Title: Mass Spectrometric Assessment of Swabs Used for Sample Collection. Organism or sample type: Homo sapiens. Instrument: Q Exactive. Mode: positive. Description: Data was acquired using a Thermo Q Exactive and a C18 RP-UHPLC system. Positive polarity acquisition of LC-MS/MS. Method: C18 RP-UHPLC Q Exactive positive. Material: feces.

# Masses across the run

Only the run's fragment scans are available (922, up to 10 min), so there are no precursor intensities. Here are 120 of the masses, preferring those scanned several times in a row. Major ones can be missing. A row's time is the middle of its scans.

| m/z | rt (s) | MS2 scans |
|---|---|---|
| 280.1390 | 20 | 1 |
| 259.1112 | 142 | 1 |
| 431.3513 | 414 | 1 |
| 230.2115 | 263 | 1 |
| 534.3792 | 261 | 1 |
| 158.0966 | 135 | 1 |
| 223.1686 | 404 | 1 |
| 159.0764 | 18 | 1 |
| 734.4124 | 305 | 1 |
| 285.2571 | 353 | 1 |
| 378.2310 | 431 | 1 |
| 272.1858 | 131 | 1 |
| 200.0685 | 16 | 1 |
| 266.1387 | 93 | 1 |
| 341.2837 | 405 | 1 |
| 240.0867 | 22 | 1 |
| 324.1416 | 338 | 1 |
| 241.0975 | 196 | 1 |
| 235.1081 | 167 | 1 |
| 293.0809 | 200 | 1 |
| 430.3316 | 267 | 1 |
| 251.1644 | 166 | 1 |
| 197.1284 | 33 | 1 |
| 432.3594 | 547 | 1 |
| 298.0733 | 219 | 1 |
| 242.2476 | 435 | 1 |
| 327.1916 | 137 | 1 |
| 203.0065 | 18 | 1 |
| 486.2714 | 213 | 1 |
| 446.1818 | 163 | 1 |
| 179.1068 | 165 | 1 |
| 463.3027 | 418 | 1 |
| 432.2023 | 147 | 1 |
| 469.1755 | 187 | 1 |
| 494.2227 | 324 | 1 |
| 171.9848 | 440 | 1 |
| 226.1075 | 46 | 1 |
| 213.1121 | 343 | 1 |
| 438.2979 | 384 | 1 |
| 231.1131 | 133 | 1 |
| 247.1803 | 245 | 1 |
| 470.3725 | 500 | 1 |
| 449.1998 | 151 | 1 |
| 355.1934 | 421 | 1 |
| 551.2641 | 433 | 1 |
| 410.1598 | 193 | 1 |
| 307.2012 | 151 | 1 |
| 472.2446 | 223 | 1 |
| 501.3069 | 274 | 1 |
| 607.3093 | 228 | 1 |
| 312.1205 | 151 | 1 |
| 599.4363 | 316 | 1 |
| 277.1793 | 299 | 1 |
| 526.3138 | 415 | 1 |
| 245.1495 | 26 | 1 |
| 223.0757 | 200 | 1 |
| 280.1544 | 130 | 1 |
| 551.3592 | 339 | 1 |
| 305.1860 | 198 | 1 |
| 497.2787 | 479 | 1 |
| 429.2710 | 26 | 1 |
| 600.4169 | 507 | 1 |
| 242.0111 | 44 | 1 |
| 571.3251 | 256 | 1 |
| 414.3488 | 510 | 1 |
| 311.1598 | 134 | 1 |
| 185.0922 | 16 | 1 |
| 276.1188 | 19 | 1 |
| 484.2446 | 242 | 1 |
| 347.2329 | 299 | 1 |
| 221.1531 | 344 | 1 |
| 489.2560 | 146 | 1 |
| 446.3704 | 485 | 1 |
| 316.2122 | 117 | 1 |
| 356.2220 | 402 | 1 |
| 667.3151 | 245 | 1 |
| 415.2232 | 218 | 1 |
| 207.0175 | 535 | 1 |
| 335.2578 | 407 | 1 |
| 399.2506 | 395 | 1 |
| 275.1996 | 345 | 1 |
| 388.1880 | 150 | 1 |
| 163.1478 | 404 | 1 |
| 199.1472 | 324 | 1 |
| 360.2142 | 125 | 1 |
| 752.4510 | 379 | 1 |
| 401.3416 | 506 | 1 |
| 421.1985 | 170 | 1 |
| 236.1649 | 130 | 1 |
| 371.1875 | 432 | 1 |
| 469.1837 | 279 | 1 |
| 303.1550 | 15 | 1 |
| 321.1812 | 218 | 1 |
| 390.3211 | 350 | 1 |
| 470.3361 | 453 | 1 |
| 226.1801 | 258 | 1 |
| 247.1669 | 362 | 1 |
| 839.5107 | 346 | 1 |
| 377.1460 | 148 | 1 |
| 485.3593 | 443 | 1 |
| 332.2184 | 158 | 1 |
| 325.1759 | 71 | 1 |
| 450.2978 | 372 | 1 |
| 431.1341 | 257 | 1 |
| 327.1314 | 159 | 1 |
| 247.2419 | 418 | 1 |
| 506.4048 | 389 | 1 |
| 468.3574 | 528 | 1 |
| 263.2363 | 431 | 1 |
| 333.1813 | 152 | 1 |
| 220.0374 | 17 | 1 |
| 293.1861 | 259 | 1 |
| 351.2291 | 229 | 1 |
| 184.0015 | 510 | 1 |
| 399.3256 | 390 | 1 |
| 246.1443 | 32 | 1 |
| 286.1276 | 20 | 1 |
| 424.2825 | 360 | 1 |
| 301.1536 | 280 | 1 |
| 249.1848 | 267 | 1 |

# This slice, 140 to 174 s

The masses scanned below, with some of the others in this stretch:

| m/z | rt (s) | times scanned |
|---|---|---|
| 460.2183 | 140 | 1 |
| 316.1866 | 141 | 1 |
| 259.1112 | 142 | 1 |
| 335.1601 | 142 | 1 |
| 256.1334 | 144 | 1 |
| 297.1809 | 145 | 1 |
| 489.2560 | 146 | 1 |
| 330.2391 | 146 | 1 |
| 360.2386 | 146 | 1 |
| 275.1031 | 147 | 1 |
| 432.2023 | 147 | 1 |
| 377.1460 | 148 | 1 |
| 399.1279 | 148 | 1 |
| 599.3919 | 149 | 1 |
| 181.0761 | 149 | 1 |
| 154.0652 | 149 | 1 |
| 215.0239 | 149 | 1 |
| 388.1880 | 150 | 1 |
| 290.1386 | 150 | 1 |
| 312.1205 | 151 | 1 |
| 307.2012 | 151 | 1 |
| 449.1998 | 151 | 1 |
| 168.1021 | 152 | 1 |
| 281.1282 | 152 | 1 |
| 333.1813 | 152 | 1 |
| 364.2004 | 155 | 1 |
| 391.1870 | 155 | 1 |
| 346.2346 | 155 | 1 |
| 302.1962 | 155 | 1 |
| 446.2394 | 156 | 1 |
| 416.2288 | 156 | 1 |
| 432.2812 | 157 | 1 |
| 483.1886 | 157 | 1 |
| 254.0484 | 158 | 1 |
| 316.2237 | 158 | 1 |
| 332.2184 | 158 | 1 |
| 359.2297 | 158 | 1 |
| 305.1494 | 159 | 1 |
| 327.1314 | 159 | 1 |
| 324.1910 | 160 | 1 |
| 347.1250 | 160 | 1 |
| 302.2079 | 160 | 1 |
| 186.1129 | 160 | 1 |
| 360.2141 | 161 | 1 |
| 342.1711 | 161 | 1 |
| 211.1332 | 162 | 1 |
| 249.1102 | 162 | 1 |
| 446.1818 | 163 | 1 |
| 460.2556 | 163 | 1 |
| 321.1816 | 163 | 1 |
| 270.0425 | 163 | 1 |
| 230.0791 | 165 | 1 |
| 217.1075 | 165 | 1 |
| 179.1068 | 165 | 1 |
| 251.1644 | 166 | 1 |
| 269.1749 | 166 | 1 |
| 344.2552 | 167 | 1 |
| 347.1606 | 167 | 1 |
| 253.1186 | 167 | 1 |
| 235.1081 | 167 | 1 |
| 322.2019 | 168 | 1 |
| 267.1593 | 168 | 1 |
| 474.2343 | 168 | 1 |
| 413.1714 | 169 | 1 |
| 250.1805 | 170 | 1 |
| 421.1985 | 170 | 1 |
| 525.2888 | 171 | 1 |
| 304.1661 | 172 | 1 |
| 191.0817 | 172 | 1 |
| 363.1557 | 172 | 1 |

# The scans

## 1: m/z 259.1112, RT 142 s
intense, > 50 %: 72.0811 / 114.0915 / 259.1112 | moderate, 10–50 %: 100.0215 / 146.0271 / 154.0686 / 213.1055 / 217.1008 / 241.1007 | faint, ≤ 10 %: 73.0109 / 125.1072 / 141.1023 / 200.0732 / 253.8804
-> C11H19N2O3S+; most likely C11H18N2O3S as [M+H]+. No structure assigned. Confidence 0.76.
Peak formulas, by exact mass:
  259.1112 precursor
  241.1007 C11H17N2O2S+ (loss of H2O)
  217.1008 C9H17N2O2S+ (loss of C2H2O)
  213.1055 C10H17N2OS+ (loss of CH2O2)
  154.0686 C8H12NS+ (loss of C3H7NO3)
  146.0271 C5H8NO2S+ (loss of C6H11NO)
  141.1023 C7H13N2O+ (loss of C4H6O2S)
  125.1072 C7H13N2+ (loss of C4H6O3S)
  114.0915 C6H12NO+ (loss of C5H7NO2S)
  100.0215 C4H6NS+ (loss of C7H13NO3)
  73.0109 C3H5S+ (loss of C8H14N2O3)
  72.0811 C4H10N+ (loss of C7H9NO3S)

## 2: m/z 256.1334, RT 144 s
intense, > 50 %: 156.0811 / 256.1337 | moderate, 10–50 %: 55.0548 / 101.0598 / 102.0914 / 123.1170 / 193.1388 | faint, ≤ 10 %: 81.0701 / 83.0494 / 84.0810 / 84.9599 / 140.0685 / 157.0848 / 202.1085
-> C16H18NO2+; most likely C16H18NO2 as [M]+. No structure assigned. Confidence 0.88. Likely class: Pyridines and derivatives.
Structure candidates for C16H18NO2 [M]+, most likely first:
  O=C(O)CCCC[n+]1ccc(-c2ccccc2)cc1 (in silico) (0.18)
  O=C(O)CCCC[n+]1cccc(-c2ccccc2)c1 (in silico) (0.03)
  none of these (0.79)
Peak formulas, by exact mass:
  256.1337 precursor
  156.0811 C11H10N+ (loss of C5H8O2)
  102.0914 C5H12NO+ (loss of C11H6O)
  101.0598 C5H9O2+ (loss of C11H9N)
  84.0810 C5H10N+ (loss of C11H8O2)
  83.0494 C5H7O+ (loss of C11H11NO)
  81.0701 C6H9+ (loss of C10H9NO2)
  55.0548 C4H7+

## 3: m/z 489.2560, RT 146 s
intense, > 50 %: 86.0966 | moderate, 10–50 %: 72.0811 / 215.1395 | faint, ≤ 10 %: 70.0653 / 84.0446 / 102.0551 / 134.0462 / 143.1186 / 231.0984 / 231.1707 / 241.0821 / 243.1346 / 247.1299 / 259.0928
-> Ion formula C21H37N4O9+; adduct and structure open. Confidence 1.00. Likely class: Polypeptides.
Peak formulas, by exact mass:
  259.0928 C10H15N2O6+
  247.1299 C10H19N2O5+
  243.1346 C11H19N2O4+
  241.0821 C10H13N2O5+
  231.1707 C11H23N2O3+
  231.0984 C9H15N2O5+
  215.1395 C10H19N2O3+
  143.1186 C7H15N2O+
  102.0551 C4H8NO2+
  86.0966 C5H12N+
  84.0446 C4H6NO+
  72.0811 C4H10N+

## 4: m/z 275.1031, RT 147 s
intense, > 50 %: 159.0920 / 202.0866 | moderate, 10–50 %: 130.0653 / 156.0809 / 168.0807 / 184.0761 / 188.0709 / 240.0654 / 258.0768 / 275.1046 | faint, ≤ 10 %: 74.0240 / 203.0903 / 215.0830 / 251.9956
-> Best formula C14H14N2O4 as [M+H]+; not identified further.
Peak formulas, by exact mass:
  275.1046 precursor
  258.0768 C14H12NO4+ (loss of NH3)
  240.0654 C14H10NO3+ (loss of H2O + NH3)
  202.0866 C12H12NO2+ (loss of C2H3NO2)
  188.0709 C11H10NO2+ (loss of C3H5NO2)
  184.0761 C12H10NO+ (loss of C2H5NO3)
  168.0807 C12H10N+ (loss of C2H5NO4)
  159.0920 C10H11N2+ (loss of C4H4O4)
  156.0809 C11H10N+ (loss of C3H5NO4)
  130.0653 C9H8N+ (loss of C5H7NO4)
  74.0240 C2H4NO2+

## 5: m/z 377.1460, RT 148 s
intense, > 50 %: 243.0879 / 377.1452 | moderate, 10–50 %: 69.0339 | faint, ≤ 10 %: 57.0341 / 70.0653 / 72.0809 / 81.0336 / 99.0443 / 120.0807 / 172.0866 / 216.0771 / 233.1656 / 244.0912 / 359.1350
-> C17H20N4O6, seen as [M+H]+. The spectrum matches Riboflavin, Cc1cc2nc3c(=O)[nH]c(=O)nc-3n(CC(O)C(O)C(O)CO)c2cc1C (MSI level 2).
Peak formulas, by exact mass:
  377.1452 precursor
  359.1350 C17H19N4O5+ (loss of H2O)
  243.0879 C12H11N4O2+ from *n1c2nc(=O)[nH]c(=O)c-2nc2cc(C)c(C)cc21
  216.0771 C11H10N3O2+ (loss of C6H11NO4)
  172.0866 C10H10N3+
  99.0443 C5H7O2+
  81.0336 C5H5O+
  69.0339 C4H5O+
  57.0341 C3H5O+

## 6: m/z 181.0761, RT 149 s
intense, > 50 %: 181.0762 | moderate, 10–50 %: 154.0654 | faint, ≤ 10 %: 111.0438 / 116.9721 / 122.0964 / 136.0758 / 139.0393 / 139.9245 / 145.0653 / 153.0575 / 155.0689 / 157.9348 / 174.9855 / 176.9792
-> Ion formula C12H9N2+; adduct and structure open. Confidence 0.94.
Structure candidates for C12H8N2 [M+H]+, most likely first:
  Phenazine, c1ccc2nc3ccccc3nc2c1 (0.37)
  1,10-Phenanthroline, c1cnc2c(c1)ccc1cccnc12 (0.13)
  none of these (0.50)
Peak formulas, by exact mass:
  181.0762 precursor
  154.0654 C11H8N+ (loss of HCN)

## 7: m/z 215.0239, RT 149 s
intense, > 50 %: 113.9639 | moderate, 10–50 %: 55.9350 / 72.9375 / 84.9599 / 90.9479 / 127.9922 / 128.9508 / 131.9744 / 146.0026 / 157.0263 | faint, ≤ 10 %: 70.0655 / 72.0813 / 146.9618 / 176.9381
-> Reads as inorganic or metal-containing ion. Confidence 0.80.

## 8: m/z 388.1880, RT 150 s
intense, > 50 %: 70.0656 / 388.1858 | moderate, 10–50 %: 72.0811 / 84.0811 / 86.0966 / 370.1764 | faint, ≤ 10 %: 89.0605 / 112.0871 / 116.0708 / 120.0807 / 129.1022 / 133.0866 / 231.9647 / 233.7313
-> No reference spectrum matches. Candidate ion formulas, none certain: C20H26N3O5+, score 0.14. Low-mass fragments fit 133.0866 C6H13O3+, 129.1022 C6H13N2O+, 120.0807 C8H10N+, 116.0708 C5H10NO2+, 112.0871 C5H10N3+, 89.0605 C4H9O2+, 86.0966 C5H12N+, 84.0811 C5H10N+, 72.0811 C4H10N+, 70.0656 C4H8N+.

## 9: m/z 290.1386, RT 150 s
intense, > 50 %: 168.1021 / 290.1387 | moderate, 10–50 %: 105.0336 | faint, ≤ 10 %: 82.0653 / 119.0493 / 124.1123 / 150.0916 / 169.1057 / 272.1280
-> [M+H]+ of Benzoylecgonine (C16H19NO4); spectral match. CN1C2CCC1C(C(=O)O)C(OC(=O)c1ccccc1)C2.
Peak formulas, by exact mass:
  290.1387 precursor
  272.1280 C16H18NO3+ (loss of H2O)
  168.1021 C9H14NO2+ from *C1CC2CCC(C1C(=O)O)N2C
  150.0916 C9H12NO+ (loss of C7H8O3)
  124.1123 C8H14N+ (loss of C8H6O4)
  119.0493 C8H7O+ (loss of C8H13NO3)
  105.0336 C7H5O+ benzoyl
  82.0653 C5H8N+

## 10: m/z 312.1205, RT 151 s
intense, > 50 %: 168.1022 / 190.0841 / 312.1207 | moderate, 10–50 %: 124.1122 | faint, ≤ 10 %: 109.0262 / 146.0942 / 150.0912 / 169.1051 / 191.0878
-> Appears at about the same time as scan 9, and the two masses fit one molecule, C16H19NO4, as [M+H]+ there and [M+Na]+ here. Benzoylecgonine, CN1C2CCC1C(C(=O)O)C(OC(=O)c1ccccc1)C2; C16H19NO4, [M+Na]+. No standard was run. Confidence 0.93.
Structure candidates for C16H19NO4 [M+Na]+, most likely first:
  Benzoylecgonine, CN1C2CCC1C(C(=O)O)C(OC(=O)c1ccccc1)C2 (0.93)
  none of these (0.07)
Peak formulas, by exact mass:
  312.1207 precursor
  190.0841 C9H13NNaO2+ (loss of C7H6O2)
  168.1022 C9H14NO2+ from *C1CC2CCC(C1C(=O)O)N2C
  146.0942 C8H13NNa+ (loss of C8H6O4)
  124.1122 C8H14N+ (loss of C8H5NaO4)

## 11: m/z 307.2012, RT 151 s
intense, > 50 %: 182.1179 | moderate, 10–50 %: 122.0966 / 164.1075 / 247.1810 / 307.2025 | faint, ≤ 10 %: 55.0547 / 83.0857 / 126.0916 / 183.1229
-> Ion formula probably C17H27N2O3+. Confidence 0.51.
Peak formulas, by exact mass:
  307.2025 precursor
  247.1810 C15H23N2O+ (loss of C2H4O2)
  182.1179 C10H16NO2+ (loss of C7H11NO)
  164.1075 C10H14NO+ (loss of C7H13NO2)
  126.0916 C7H12NO+ (loss of C10H15NO2)
  122.0966 C8H12N+ (loss of C9H15NO3)
  83.0857 C6H11+

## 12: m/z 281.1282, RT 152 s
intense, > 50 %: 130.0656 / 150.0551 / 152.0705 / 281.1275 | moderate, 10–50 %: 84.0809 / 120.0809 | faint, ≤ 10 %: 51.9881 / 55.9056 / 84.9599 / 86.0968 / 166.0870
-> Ion formula C17H17N2O2+; adduct and structure open. Confidence 0.99.
Peak formulas, by exact mass:
  281.1275 precursor
  166.0870 C9H12NO2+ (loss of C8H5N)
  152.0705 C8H10NO2+ (loss of C9H7N)
  150.0551 C8H8NO2+ (loss of C9H9N)
  130.0656 C9H8N+ (loss of C8H9NO2)
  120.0809 C8H10N+ (loss of C9H7NO2)
  84.0809 C5H10N+ (loss of C12H7NO2)

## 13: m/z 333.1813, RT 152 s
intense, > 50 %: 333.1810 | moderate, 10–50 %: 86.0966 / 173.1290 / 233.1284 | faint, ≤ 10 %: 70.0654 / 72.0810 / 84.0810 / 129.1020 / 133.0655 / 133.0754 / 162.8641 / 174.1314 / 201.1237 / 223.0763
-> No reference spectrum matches. Candidate ion formulas, none certain: C18H25N2O4+, score 0.82. Top candidate: [M+H]+ of C18H24N2O4. Assuming C18H25N2O4+: assigned product ions: 233.1284 C13H17N2O2+, 223.0763 C15H11O2+, 201.1237 C9H17N2O3+, 173.1290 C8H17N2O2+, 133.0754 C8H9N2+, 133.0655 C9H9O+, 129.1020 C6H13N2O+, 86.0966 C5H12N+, 84.0810 C5H10N+, 72.0810 C4H10N+, 70.0654 C4H8N+.

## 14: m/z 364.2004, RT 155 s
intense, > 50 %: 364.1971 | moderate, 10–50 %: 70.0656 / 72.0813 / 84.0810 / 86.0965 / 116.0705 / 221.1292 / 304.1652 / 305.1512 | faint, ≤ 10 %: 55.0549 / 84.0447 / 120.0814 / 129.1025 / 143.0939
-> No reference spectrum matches. No confident formula. Low-mass fragments fit 129.1025 C6H13N2O+, 120.0814 C8H10N+, 116.0705 C5H10NO2+, 86.0965 C5H12N+, 84.0810 C5H10N+, 84.0447 C4H6NO+, 72.0813 C4H10N+, 70.0656 C4H8N+, 55.0549 C4H7+.

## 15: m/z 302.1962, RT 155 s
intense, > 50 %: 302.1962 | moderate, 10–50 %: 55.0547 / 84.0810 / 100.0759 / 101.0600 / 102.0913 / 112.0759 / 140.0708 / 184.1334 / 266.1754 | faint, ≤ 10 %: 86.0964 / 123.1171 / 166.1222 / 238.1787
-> C15H28NO5+; most likely C15H27NO5 as [M+H]+. No structure assigned. Confidence 0.92.
Peak formulas, by exact mass:
  302.1962 precursor
  266.1754 C15H24NO3+ (loss of 2 H2O)
  184.1334 C10H18NO2+ (loss of C5H10O3)
  166.1222 C10H16NO+ (loss of C5H12O4)
  140.0708 C7H10NO2+ (loss of C8H18O3)
  123.1171 C9H15+ (loss of C6H13NO5)
  112.0759 C6H10NO+ (loss of C9H18O4)
  102.0913 C5H12NO+
  101.0600 C5H9O2+
  100.0759 C5H10NO+
  86.0964 C5H12N+
  84.0810 C5H10N+
  55.0547 C4H7+

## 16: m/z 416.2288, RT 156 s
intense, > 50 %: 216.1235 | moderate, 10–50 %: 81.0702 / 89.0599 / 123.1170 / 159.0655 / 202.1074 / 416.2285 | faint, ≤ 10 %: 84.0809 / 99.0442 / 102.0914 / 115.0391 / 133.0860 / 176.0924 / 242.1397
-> C20H34NO8+; most likely C20H33NO8 as [M+H]+. No structure assigned. Confidence 0.95.
Peak formulas, by exact mass:
  416.2285 precursor
  242.1397 C12H20NO4+ (loss of C8H14O4)
  216.1235 C10H18NO4+
  202.1074 C9H16NO4+
  176.0924 C7H14NO4+
  159.0655 C7H11O4+
  133.0860 C6H13O3+
  123.1170 C9H15+
  115.0391 C5H7O3+
  102.0914 C5H12NO+
  99.0442 C5H7O2+
  89.0599 C4H9O2+
  84.0809 C5H10N+
  81.0702 C6H9+

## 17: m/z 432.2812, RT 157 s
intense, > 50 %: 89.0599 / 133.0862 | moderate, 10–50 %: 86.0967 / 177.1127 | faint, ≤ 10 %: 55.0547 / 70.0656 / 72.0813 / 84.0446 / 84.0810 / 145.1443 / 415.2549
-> Ion formula C18H42NO10+; adduct and structure open. Confidence 1.00.
Peak formulas, by exact mass:
  415.2549 C18H39O10+ (loss of NH3)
  177.1127 C8H17O4+
  133.0862 C6H13O3+
  89.0599 C4H9O2+

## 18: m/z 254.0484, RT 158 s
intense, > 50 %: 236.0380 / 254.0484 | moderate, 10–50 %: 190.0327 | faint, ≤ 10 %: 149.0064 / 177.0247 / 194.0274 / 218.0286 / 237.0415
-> C11H12NO4S+; most likely C11H11NO4S as [M+H]+. No structure assigned. Confidence 0.74.
Peak formulas, by exact mass:
  254.0484 precursor
  236.0380 C11H10NO3S+ (loss of H2O)
  194.0274 C9H8NO2S+ (loss of C2H4O2)
  190.0327 C10H8NOS+ (loss of CH2O2 + H2O)
  149.0064 C8H5OS+ (loss of C3H7NO3)

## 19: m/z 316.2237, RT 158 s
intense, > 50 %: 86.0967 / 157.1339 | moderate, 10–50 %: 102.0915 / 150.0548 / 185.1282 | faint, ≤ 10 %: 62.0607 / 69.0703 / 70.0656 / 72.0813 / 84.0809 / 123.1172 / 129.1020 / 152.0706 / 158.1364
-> C15H30N3O4+; most likely C15H29N3O4 as [M+H]+. No structure assigned. Confidence 0.96.
Structure candidates for C15H29N3O4 [M+H]+, most likely first:
  Ala-Ile-Ile, CCC(C)C(NC(=O)C(NC(=O)C(C)N)C(C)CC)C(=O)O (0.08)
  Ala-Ile-Leu, CCC(C)C(NC(=O)C(C)N)C(=O)NC(CC(C)C)C(=O)O (0.06)
  Ala-Leu-Ile, CCC(C)C(NC(=O)C(CC(C)C)NC(=O)C(C)N)C(=O)O (0.05)
  Ala-Leu-Leu, CC(C)CC(NC(=O)C(CC(C)C)NC(=O)C(C)N)C(=O)O (0.03)
  none of these (0.78)
Peak formulas, by exact mass:
  185.1282 C9H17N2O2+ (loss of C6H13NO2)
  157.1339 C8H17N2O+ (loss of C7H13NO3)
  150.0548 C8H8NO2+
  123.1172 C9H15+ (loss of C6H15N3O4)
  102.0915 C5H12NO+
  86.0967 C5H12N+
  84.0809 C5H10N+

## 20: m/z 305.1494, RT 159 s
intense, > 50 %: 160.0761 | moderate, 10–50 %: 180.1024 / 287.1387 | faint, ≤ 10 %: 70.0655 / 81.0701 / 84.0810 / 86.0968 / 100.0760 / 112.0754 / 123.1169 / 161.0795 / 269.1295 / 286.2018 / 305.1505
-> C16H21N2O4+; most likely C16H20N2O4 as [M+H]+. No structure assigned. Confidence 0.96. Likely class: Indoles and derivatives.
Structure candidates for C16H20N2O4 [M+H]+, most likely first:
  O=C(O)CCCCC(=O)NCCc1c[nH]c2ccc(O)cc12 (in silico) (0.20)
  none of these (0.80)
Peak formulas, by exact mass:
  305.1505 precursor
  287.1387 C16H19N2O3+ (loss of H2O)
  180.1024 C10H14NO2+ (loss of C6H7NO2)
  160.0761 C10H10NO+ (loss of C6H11NO3)
  84.0810 C5H10N+

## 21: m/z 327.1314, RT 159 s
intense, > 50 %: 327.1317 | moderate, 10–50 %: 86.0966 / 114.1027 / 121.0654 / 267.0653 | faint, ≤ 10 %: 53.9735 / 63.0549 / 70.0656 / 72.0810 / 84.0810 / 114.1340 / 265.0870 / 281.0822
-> Elutes with scan 20, and the two masses fit one molecule, C16H20N2O4, as [M+H]+ there and [M+Na]+ here. So this ion is probably C16H20N2NaO4+.
Peak formulas, by exact mass:
  327.1317 precursor
  121.0654 C8H9O+
  86.0966 C5H12N+
  84.0810 C5H10N+
  72.0810 C4H10N+
  70.0656 C4H8N+

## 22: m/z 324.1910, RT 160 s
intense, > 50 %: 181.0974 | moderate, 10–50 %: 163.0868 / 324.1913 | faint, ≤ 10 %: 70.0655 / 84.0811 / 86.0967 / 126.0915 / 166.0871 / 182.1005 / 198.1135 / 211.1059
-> C14H27N3NaO4+; most likely C14H27N3O4 as [M+Na]+. No structure assigned. Another ion of the same compound would help confirm this. Confidence 0.78.
Peak formulas, by exact mass:
  324.1913 precursor
  211.1059 C8H16N2NaO3+ (loss of C6H11NO)
  181.0974 C9H13N2O2+
  166.0871 C9H12NO2+
  163.0868 C9H11N2O+
  126.0915 C7H12NO+ (loss of C7H15N2NaO3)
  84.0811 C5H10N+

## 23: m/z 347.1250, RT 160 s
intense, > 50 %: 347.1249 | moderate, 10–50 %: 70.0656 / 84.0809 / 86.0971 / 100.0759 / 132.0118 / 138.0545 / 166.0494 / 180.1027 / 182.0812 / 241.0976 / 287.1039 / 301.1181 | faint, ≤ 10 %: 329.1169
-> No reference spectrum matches. No confident formula. Losses from the precursor: C2H4O2 to 287.1039. Low-mass fragments fit 100.0759 C5H10NO+, 86.0971 C5H12N+, 84.0809 C5H10N+, 70.0656 C4H8N+.

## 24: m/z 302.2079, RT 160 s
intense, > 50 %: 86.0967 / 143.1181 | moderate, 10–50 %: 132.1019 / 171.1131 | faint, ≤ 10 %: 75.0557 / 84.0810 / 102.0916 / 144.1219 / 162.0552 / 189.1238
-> Comes out with scan 22, and the two masses fit one molecule, C14H27N3O4, as [M+Na]+ there and [M+H]+ here. So this ion is probably C14H28N3O4+.
Peak formulas, by exact mass:
  143.1181 C7H15N2O+ (loss of C7H13NO3)
  132.1019 C6H14NO2+ (loss of C8H14N2O2)
  86.0967 C5H12N+
  84.0810 C5H10N+

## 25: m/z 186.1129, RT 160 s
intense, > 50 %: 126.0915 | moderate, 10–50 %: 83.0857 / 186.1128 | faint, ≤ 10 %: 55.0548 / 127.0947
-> Ion formula C9H16NO3+; adduct and structure open. Confidence 0.99.
Peak formulas, by exact mass:
  186.1128 precursor
  126.0915 C7H12NO+ (loss of C2H4O2)
  83.0857 C6H11+ (loss of C3H5NO3)
  55.0548 C4H7+ (loss of C5H9NO3)

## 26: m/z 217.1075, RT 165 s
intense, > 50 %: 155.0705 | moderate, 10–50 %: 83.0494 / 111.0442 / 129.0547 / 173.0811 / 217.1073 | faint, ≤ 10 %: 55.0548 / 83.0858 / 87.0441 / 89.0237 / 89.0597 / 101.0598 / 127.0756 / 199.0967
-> Ion formula C10H17O5+; adduct and structure open. Confidence 0.99.
Peak formulas, by exact mass:
  217.1073 precursor
  199.0967 C10H15O4+ (loss of H2O)
  173.0811 C8H13O4+ (loss of C2H4O)
  155.0705 C8H11O3+ (loss of C2H6O2)
  129.0547 C6H9O3+ (loss of C4H8O2)
  127.0756 C7H11O2+ (loss of C3H6O3)
  111.0442 C6H7O2+ (loss of C4H10O3)
  101.0598 C5H9O2+ (loss of C5H8O3)
  89.0597 C4H9O2+ (loss of C6H8O3)
  89.0237 C3H5O3+ (loss of C7H12O2)
  87.0441 C4H7O2+ (loss of C6H10O3)
  83.0858 C6H11+ (loss of C4H6O5)
  83.0494 C5H7O+ (loss of C5H10O4)
  55.0548 C4H7+ (loss of C6H10O5)

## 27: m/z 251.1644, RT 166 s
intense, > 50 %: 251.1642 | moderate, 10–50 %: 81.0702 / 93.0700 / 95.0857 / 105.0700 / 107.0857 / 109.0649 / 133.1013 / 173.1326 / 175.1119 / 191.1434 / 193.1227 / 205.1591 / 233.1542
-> Ion formula C15H23O3+; adduct and structure open. Confidence 1.00.
Peak formulas, by exact mass:
  251.1642 precursor
  233.1542 C15H21O2+ (loss of H2O)
  205.1591 C14H21O+ (loss of CH2O2)
  193.1227 C12H17O2+ (loss of C3H6O)
  191.1434 C13H19O+ (loss of C2H4O2)
  175.1119 C12H15O+ (loss of C3H8O2)
  173.1326 C13H17+ (loss of C2H6O3)
  133.1013 C10H13+ (loss of C5H10O3)
  109.0649 C7H9O+ (loss of C8H14O2)
  107.0857 C8H11+ (loss of C7H12O3)
  105.0700 C8H9+ (loss of C7H14O3)
  95.0857 C7H11+ (loss of C8H12O3)
  93.0700 C7H9+ (loss of C8H14O3)
  81.0702 C6H9+ (loss of C9H14O3)

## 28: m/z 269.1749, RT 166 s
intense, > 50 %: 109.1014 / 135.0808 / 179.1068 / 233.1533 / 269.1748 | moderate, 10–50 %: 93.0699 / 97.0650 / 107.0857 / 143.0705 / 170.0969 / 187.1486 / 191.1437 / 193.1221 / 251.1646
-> Ion C15H25O4+; neutral C15H24O4, RDBE 4; structure open.
Peak formulas, by exact mass:
  269.1748 precursor
  251.1646 C15H23O3+ (loss of H2O)
  233.1533 C15H21O2+ (loss of 2 H2O)
  193.1221 C12H17O2+ (loss of C3H8O2)
  191.1437 C13H19O+ (loss of C2H6O3)
  187.1486 C14H19+
  179.1068 C11H15O2+ (loss of C4H10O2)
  143.0705 C7H11O3+ (loss of C8H14O)
  135.0808 C9H11O+ (loss of C6H14O3)
  109.1014 C8H13+ (loss of C7H12O4)
  107.0857 C8H11+ (loss of C7H14O4)
  97.0650 C6H9O+ (loss of C9H16O3)
  93.0699 C7H9+ (loss of C8H16O4)

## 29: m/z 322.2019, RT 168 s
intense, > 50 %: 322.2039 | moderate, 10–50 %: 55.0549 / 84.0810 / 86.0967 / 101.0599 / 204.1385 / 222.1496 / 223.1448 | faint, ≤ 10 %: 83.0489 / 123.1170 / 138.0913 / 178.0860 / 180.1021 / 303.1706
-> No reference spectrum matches. Candidate ion formulas, none certain: C18H28NO4+, score 0.54. Assuming C18H28NO4+: assigned product ions: 222.1496 C13H20NO2+, 204.1385 C13H18NO+, 180.1021 C10H14NO2+, 178.0860 C10H12NO2+, 138.0913 C8H12NO+, 123.1170 C9H15+, 101.0599 C5H9O2+, 86.0967 C5H12N+, 84.0810 C5H10N+, 83.0489 C5H7O+, 55.0549 C4H7+.

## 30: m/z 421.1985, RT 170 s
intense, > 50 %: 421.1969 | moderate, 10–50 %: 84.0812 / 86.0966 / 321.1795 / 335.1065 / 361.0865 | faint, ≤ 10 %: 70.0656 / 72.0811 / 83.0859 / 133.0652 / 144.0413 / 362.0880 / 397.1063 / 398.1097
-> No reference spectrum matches. No confident formula. Low-mass fragments fit 86.0966 C5H12N+, 84.0812 C5H10N+, 83.0859 C6H11+, 72.0811 C4H10N+, 70.0656 C4H8N+.

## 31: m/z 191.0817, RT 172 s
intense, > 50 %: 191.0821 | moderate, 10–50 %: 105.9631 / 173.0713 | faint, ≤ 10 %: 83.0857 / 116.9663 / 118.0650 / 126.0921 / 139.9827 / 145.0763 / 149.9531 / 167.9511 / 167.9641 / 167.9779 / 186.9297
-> Ion formula probably C10H11N2O2+. This spectrum alone may not be enough to confirm it.

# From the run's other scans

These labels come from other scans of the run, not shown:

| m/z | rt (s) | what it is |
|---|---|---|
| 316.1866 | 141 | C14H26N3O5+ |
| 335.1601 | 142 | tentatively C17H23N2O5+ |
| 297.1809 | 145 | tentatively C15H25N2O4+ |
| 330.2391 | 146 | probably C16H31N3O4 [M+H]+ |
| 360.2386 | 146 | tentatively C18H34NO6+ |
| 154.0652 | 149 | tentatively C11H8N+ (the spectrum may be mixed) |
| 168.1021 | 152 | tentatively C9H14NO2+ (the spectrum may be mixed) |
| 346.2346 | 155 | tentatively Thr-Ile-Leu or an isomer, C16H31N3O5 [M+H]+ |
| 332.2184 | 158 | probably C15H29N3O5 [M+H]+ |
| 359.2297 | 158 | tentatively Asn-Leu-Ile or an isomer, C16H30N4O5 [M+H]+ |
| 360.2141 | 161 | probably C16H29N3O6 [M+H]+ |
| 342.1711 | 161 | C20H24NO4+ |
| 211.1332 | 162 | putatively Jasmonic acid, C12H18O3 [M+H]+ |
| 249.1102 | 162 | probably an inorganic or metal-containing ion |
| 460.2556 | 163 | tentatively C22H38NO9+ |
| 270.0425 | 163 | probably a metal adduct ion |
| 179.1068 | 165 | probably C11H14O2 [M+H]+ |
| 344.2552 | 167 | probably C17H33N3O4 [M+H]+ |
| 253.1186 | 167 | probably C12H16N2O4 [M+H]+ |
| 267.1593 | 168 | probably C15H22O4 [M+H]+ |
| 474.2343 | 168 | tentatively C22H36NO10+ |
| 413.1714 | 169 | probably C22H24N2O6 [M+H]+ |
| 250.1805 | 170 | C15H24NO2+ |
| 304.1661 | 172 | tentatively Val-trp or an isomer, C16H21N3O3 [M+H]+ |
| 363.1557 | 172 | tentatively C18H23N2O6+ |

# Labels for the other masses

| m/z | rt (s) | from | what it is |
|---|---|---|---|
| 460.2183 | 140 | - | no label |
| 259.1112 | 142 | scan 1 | probably C11H18N2O3S [M+H]+ |
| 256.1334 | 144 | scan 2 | probably C16H18NO2 [M]+ |
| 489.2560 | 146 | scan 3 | C21H37N4O9+ |
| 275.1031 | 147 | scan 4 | probably C14H14N2O4 [M+H]+ |
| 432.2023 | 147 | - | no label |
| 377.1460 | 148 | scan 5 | putatively Riboflavin, C17H20N4O6 [M+H]+ |
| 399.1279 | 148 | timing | probably [M+Na]+ of the molecule that gives 377.1460 (putatively Riboflavin) |
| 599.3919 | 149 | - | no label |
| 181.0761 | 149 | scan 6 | C12H9N2+ |
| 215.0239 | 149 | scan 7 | probably an inorganic or metal-containing ion |
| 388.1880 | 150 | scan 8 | no label |
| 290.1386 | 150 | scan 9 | putatively Benzoylecgonine, C16H19NO4 [M+H]+ |
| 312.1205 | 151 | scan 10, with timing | probably [M+Na]+ of the molecule that gives 290.1386 (putatively Benzoylecgonine) |
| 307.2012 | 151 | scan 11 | tentatively C17H27N2O3+ |
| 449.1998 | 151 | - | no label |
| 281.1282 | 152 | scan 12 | C17H17N2O2+ |
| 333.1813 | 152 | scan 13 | no label |
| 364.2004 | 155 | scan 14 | no label |
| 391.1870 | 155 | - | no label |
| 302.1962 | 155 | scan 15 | probably C15H27NO5 [M+H]+ |
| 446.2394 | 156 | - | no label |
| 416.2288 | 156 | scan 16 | probably C20H33NO8 [M+H]+ |
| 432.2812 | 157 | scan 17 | C18H42NO10+ |
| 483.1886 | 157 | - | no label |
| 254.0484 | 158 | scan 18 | probably C11H11NO4S [M+H]+ |
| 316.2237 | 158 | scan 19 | probably C15H29N3O4 [M+H]+ |
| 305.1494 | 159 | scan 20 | probably C16H20N2O4 [M+H]+ |
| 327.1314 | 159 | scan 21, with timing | probably [M+Na]+ of the molecule that gives 305.1494 (C16H20N2O4) |
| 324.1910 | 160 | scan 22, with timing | probably [M+Na]+ of the molecule that gives 302.2079 (C14H27N3O4) |
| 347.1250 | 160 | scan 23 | no label |
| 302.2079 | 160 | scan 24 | probably C14H27N3O4 [M+H]+ |
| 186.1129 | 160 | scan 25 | C9H16NO3+ |
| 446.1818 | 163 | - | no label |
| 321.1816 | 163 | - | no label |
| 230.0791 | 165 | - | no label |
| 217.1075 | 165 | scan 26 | C10H17O5+ |
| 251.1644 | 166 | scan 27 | C15H23O3+ |
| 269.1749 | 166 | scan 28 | C15H25O4+ |
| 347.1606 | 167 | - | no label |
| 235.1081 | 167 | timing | probably [M+H-H2O]+ of the molecule that gives 253.1186 (C12H16N2O4) |
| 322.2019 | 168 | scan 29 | no label |
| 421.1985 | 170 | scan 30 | no label |
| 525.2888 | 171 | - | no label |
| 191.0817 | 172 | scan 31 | tentatively C10H11N2O2+ |

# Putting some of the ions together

- At 148 s, 2 masses probably come from one molecule, putatively Riboflavin (C17H20N4O6): 377.1460 [M+H]+ and 399.1279 [M+Na]+.
- At 150 s, 2 masses probably come from one molecule, putatively Benzoylecgonine (C16H19NO4): 290.1386 [M+H]+ and 312.1205 [M+Na]+.
- At 159 s, 2 masses probably come from one molecule, C16H20N2O4: 305.1494 [M+H]+ and 327.1314 [M+Na]+.
- At 160 s, 2 masses probably come from one molecule, C14H27N3O4: 302.2079 [M+H]+ and 324.1910 [M+Na]+.
- At 167 s, 2 masses probably come from one molecule, C12H16N2O4: 253.1186 [M+H]+ and 235.1081 [M+H-H2O]+.